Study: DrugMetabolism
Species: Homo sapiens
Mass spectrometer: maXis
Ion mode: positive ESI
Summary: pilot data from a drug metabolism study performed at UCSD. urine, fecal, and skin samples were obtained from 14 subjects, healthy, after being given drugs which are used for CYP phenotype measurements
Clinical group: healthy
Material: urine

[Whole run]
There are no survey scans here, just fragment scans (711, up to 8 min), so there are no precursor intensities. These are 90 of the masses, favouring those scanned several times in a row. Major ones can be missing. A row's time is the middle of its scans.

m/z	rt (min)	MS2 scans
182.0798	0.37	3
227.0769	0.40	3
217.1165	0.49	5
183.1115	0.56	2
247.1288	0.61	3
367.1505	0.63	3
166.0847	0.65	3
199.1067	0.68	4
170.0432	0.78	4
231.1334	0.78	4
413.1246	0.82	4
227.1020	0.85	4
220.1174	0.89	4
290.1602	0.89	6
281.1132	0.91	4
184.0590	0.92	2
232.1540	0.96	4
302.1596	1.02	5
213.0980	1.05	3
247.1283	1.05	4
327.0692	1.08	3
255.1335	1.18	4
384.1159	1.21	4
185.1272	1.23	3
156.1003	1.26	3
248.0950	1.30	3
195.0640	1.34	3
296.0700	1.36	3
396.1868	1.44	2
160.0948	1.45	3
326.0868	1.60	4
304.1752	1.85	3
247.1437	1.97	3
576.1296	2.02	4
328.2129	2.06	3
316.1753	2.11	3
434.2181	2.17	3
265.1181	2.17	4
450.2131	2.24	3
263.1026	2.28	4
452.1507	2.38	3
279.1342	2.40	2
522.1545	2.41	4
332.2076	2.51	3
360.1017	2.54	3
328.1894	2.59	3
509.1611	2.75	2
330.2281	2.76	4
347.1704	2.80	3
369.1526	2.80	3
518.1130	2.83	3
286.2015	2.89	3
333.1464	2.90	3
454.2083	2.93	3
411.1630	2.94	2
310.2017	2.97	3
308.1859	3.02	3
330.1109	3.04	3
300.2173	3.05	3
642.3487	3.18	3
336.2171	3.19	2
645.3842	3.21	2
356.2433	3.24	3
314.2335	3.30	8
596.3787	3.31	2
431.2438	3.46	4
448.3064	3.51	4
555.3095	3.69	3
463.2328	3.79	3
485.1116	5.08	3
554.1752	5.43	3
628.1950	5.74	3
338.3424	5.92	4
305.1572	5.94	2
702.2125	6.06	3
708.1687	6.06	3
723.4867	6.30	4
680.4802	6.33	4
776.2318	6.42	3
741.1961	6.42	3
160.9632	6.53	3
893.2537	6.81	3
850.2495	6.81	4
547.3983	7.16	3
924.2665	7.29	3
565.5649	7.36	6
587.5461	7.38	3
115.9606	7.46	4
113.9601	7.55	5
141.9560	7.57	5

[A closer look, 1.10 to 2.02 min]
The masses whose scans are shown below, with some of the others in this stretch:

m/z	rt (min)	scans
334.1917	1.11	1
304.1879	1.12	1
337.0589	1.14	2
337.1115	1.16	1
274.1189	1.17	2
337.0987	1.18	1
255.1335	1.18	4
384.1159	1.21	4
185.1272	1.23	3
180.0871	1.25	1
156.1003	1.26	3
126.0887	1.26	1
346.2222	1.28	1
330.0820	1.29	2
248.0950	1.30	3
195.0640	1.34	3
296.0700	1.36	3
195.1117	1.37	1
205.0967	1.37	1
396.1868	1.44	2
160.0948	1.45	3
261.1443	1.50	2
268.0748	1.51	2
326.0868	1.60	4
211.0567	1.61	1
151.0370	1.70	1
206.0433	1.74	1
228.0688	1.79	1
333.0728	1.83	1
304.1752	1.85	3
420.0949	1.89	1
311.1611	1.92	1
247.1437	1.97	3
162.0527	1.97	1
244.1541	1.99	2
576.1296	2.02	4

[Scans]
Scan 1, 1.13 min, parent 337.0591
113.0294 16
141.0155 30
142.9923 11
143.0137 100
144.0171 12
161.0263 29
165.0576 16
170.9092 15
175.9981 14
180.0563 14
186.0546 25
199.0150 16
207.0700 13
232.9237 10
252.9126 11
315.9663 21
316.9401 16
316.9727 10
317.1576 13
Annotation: Precursor loses C6H8O6 to 161.0263. Formula candidates: C13H13N4O5S+ 0.23. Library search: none.

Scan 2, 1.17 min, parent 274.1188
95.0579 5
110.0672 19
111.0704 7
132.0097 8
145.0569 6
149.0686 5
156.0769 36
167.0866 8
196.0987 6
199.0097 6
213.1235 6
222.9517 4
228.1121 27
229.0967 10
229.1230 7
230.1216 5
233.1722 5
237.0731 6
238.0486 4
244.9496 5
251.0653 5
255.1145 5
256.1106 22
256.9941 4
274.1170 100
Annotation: Ion C14H16N3O3+, likely [M+H]+ of C14H15N3O3; structure open.

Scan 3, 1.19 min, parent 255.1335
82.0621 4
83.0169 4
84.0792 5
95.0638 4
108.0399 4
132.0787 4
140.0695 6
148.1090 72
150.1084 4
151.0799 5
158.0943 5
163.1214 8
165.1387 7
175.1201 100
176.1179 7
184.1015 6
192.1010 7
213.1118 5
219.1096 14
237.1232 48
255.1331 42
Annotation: Tentatively pyrraline, NC(CCCCn1c(C=O)ccc1CO)C(=O)O (C12H18N2O4, [M+H]+). Estimated probability 0.64. Class: Carboxylic acids and derivatives.
Annotated peaks: 84.0792: C5H10N+; 132.0787: C9H10N+; 140.0695: C7H10NO2+; 158.0943: C11H12N+; 163.1214: C10H15N2+ (loss of C2H4O4); 165.1387: C10H17N2+ (loss of C2H2O4); 175.1201: C11H15N2+ (loss of CH4O4); 192.1010: C11H14NO2+ (loss of CH5NO2); 213.1118: C11H17O4+ (loss of CH2N2); 219.1096: C12H15N2O2+ (loss of 2 H2O); 237.1232: C12H17N2O3+ (loss of H2O); 255.1331: precursor
Possible structures for C12H18N2O4 [M+H]+ (probability): pyrraline, NC(CCCCn1c(C=O)ccc1CO)C(=O)O, p=0.64; NCCCCC(C(=O)O)n1c(C=O)ccc1CO (in silico), p=0.03; not listed, p=0.33

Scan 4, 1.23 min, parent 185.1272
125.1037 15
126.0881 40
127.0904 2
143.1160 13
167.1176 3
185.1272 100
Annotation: The ion is C9H17N2O2+. A better scan would help confirm this.

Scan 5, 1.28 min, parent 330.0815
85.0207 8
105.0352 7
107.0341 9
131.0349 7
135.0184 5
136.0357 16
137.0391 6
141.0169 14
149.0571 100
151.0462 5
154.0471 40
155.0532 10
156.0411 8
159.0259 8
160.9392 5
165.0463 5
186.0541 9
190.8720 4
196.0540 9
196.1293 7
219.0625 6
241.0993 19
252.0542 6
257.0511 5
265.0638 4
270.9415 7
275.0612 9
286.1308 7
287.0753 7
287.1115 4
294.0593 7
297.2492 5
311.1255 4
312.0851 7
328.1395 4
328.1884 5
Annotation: Tentative composition C13H16NO9+. A better scan would help confirm this. Estimated probability 0.76.
Annotated peaks: 107.0341: C3H7O4+; 141.0169: C6H5O4+; 149.0571: C9H9O2+; 154.0471: C7H8NO3+; 159.0259: C6H7O5+; 186.0541: C11H8NO2+; 219.0625: C12H11O4+; 287.0753: C12H15O8+ (loss of HNCO); 294.0593: C13H12NO7+ (loss of 2 H2O)

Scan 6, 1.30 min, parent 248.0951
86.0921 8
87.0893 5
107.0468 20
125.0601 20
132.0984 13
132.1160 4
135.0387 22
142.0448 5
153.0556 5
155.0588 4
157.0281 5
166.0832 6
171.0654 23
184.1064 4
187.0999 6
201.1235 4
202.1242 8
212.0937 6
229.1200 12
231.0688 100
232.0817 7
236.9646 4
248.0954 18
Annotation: Tentative composition C10H18NO4S+. A better scan would help confirm this. Estimated probability 0.83.
Annotated peaks: 107.0468: C7H7O+; 125.0601: C7H9O2+; 153.0556: C5H13O3S+ (loss of C5H5NO); 166.0832: C9H12NO2+; 171.0654: C8H11O4+ (loss of C2H7NS); 231.0688: C10H15O4S+ (loss of NH3); 248.0954: precursor

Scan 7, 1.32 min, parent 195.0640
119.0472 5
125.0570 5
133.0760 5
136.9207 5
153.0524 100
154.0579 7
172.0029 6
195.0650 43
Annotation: Tentatively Vanillin acetate, COc1cc(C=O)ccc1OC(C)=O or a related isomer (C10H10O4, [M+H]+). A better scan would help confirm this. Estimated probability 0.64.
Annotated peaks: 119.0472: C8H7O+ (loss of C2H4O3); 125.0570: C7H9O2+ (loss of C3H2O2); 153.0524: C8H9O3+ (loss of C2H2O); 195.0650: precursor
Possible structures for C10H10O4 [M+H]+ (probability): Vanillin acetate, COc1cc(C=O)ccc1OC(C)=O, p=0.28; not listed, p=0.72

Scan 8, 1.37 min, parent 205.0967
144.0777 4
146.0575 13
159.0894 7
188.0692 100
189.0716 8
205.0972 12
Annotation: [M+H]+ of C11H12N2O2, probably Tryptophan, NC(Cc1c[nH]c2ccccc12)C(=O)O. Estimated probability 0.83. Class: Indoles and derivatives.
Annotated peaks: 146.0575: C9H8NO+ (loss of C2H5NO); 159.0894: C10H11N2+ tryptophan immonium; 188.0692: C11H10NO2+ (loss of NH3); 205.0972: precursor
Possible structures for C11H12N2O2 [M+H]+ (probability): Tryptophan, NC(Cc1c[nH]c2ccccc12)C(=O)O, p=0.83; not listed, p=0.17

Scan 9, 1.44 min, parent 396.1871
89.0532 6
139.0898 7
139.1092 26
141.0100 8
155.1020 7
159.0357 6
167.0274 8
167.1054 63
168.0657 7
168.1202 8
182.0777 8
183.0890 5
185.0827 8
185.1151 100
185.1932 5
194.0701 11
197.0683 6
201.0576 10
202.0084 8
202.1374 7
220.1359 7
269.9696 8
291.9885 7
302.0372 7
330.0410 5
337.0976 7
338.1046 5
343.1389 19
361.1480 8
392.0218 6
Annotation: Tentative composition C16H30NO10+. A better scan would help confirm this. Estimated probability 0.73.
Annotated peaks: 139.1092: C9H15O+; 167.1054: C10H15O2+; 168.0657: C8H10NO3+; 185.1151: C10H17O3+; 201.0576: C5H13O8+; 338.1046: C12H20NO10+ (loss of C4H10); 343.1389: C16H23O8+ (loss of 2 H2O + NH3); 361.1480: C16H25O9+ (loss of H2O + NH3)

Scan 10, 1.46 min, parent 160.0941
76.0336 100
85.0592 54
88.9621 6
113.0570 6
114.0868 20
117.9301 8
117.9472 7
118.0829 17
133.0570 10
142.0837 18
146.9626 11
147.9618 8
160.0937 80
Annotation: Ion C7H14NO3+, likely [M+H]+ of C7H13NO3; structure open. Much of the strong signal is not assigned to this ion.

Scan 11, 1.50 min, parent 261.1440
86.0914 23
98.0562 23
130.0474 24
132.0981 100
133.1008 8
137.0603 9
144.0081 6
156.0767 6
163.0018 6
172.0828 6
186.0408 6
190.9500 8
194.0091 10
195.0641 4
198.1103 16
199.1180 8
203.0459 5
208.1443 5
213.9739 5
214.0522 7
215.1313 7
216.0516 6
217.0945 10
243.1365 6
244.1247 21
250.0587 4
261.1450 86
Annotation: The ion is C11H21N2O5+. A better scan would help confirm this.

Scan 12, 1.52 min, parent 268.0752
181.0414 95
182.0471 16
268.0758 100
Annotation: Tentatively COc1ccc2nc(SCC(N)C(=O)O)[nH]c2c1 (C11H13N3O3S, [M+H]+). Estimated probability 0.69.
Annotated peaks: 181.0414: C8H9N2OS+ (loss of C3H5NO2); 268.0758: precursor
Possible structures for C11H13N3O3S [M+H]+ (probability): COc1ccc2nc(SCC(N)C(=O)O)[nH]c2c1, p=0.69; not listed, p=0.31

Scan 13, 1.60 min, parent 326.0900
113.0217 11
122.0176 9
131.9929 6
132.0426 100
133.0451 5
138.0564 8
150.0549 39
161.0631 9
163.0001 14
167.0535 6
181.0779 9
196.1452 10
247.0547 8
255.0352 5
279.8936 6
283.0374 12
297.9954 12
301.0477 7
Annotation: Tentative composition C14H16NO8+. A better scan would help confirm this. Estimated probability 0.64.
Annotated peaks: 113.0217: C5H5O3+; 131.9929: C3H2NO5+; 132.0426: C8H6NO+; 150.0549: C8H8NO2+; 167.0535: C5H11O6+

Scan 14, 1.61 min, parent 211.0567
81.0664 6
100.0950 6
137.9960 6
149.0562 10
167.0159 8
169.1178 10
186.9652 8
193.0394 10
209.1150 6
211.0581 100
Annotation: The ion is C8H12NaO5+. This ion alone may not settle the call.

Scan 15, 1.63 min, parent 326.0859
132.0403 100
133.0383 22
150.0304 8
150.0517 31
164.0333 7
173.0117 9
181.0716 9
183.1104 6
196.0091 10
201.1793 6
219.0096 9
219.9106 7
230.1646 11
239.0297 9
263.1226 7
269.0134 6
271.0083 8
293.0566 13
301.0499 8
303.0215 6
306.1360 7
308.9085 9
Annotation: Tentative composition C14H16NO8+. A better scan would help confirm this. Estimated probability 0.72.
Annotated peaks: 164.0333: C8H6NO3+; 196.0091: C4H6NO8+; 219.0096: C7H7O8+

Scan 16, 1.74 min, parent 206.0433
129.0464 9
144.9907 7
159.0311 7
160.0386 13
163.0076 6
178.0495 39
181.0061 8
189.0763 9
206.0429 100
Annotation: Ion C10H8NO4+, likely [M+H]+ of C10H7NO4; structure open. Estimated probability 0.71.
Annotated peaks: 160.0386: C9H6NO2+ (loss of CH2O2); 178.0495: C9H8NO3+ (loss of CO); 206.0429: precursor
Possible structures for C10H7NO4 [M+H]+ (probability): 6-hydroxykynurenic acid, O=C(O)c1cc(=O)c2cc(O)ccc2[nH]1, p=0.49; not listed, p=0.51

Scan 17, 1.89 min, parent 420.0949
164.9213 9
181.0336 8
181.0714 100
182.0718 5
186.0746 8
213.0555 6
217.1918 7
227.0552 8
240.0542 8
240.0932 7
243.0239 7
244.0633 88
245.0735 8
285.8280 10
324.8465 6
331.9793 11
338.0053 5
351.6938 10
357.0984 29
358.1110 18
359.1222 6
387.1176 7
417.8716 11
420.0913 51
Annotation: Formula candidates: C23H16F2N3OS+ 0.89. The first would be C23H15F2N3OS as [M+H]+. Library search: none.

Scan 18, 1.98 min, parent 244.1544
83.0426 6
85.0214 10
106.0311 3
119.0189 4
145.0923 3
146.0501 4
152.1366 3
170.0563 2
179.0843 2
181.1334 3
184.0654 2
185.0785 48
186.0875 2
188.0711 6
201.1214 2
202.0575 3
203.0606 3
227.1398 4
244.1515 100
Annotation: The ion is C12H22NO4+. Estimated probability 1.00. Class: Fatty Acyls.
Annotated peaks: 185.0785: C9H13O4+ (loss of C3H9N); 244.1515: precursor

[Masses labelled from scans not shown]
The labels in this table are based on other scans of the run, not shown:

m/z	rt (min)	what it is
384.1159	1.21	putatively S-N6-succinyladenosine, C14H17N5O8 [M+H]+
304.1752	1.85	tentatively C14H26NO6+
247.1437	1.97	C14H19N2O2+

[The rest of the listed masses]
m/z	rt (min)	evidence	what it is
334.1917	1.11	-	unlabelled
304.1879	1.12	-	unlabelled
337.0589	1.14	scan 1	unlabelled
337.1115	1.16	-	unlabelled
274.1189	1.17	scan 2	probably C14H15N3O3 [M+H]+
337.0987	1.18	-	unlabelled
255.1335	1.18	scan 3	tentatively pyrraline, C12H18N2O4 [M+H]+
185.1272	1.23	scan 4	probably C9H17N2O2+
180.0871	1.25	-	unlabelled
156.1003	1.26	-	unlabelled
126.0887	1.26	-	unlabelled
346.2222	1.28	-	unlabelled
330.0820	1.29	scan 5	tentatively C13H16NO9+
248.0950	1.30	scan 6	tentatively C10H18NO4S+
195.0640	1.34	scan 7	tentatively Vanillin acetate or an isomer, C10H10O4 [M+H]+
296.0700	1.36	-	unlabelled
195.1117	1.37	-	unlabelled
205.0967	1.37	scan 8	likely Tryptophan, C11H12N2O2 [M+H]+
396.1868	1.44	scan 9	tentatively C16H30NO10+
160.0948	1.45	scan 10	probably C7H13NO3 [M+H]+ (the spectrum may be mixed)
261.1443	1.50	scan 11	probably C11H21N2O5+
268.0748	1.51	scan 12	tentatively COc1ccc2nc(SCC(N)C(=O)O)[nH]c2c1, C11H13N3O3S [M+H]+
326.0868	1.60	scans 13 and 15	tentatively C14H16NO8+
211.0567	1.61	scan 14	probably C8H12NaO5+
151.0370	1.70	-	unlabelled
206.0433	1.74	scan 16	probably C10H7NO4 [M+H]+
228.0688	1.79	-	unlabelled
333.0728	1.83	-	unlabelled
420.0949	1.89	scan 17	unlabelled
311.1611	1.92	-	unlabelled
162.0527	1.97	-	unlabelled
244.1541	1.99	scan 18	C12H22NO4+
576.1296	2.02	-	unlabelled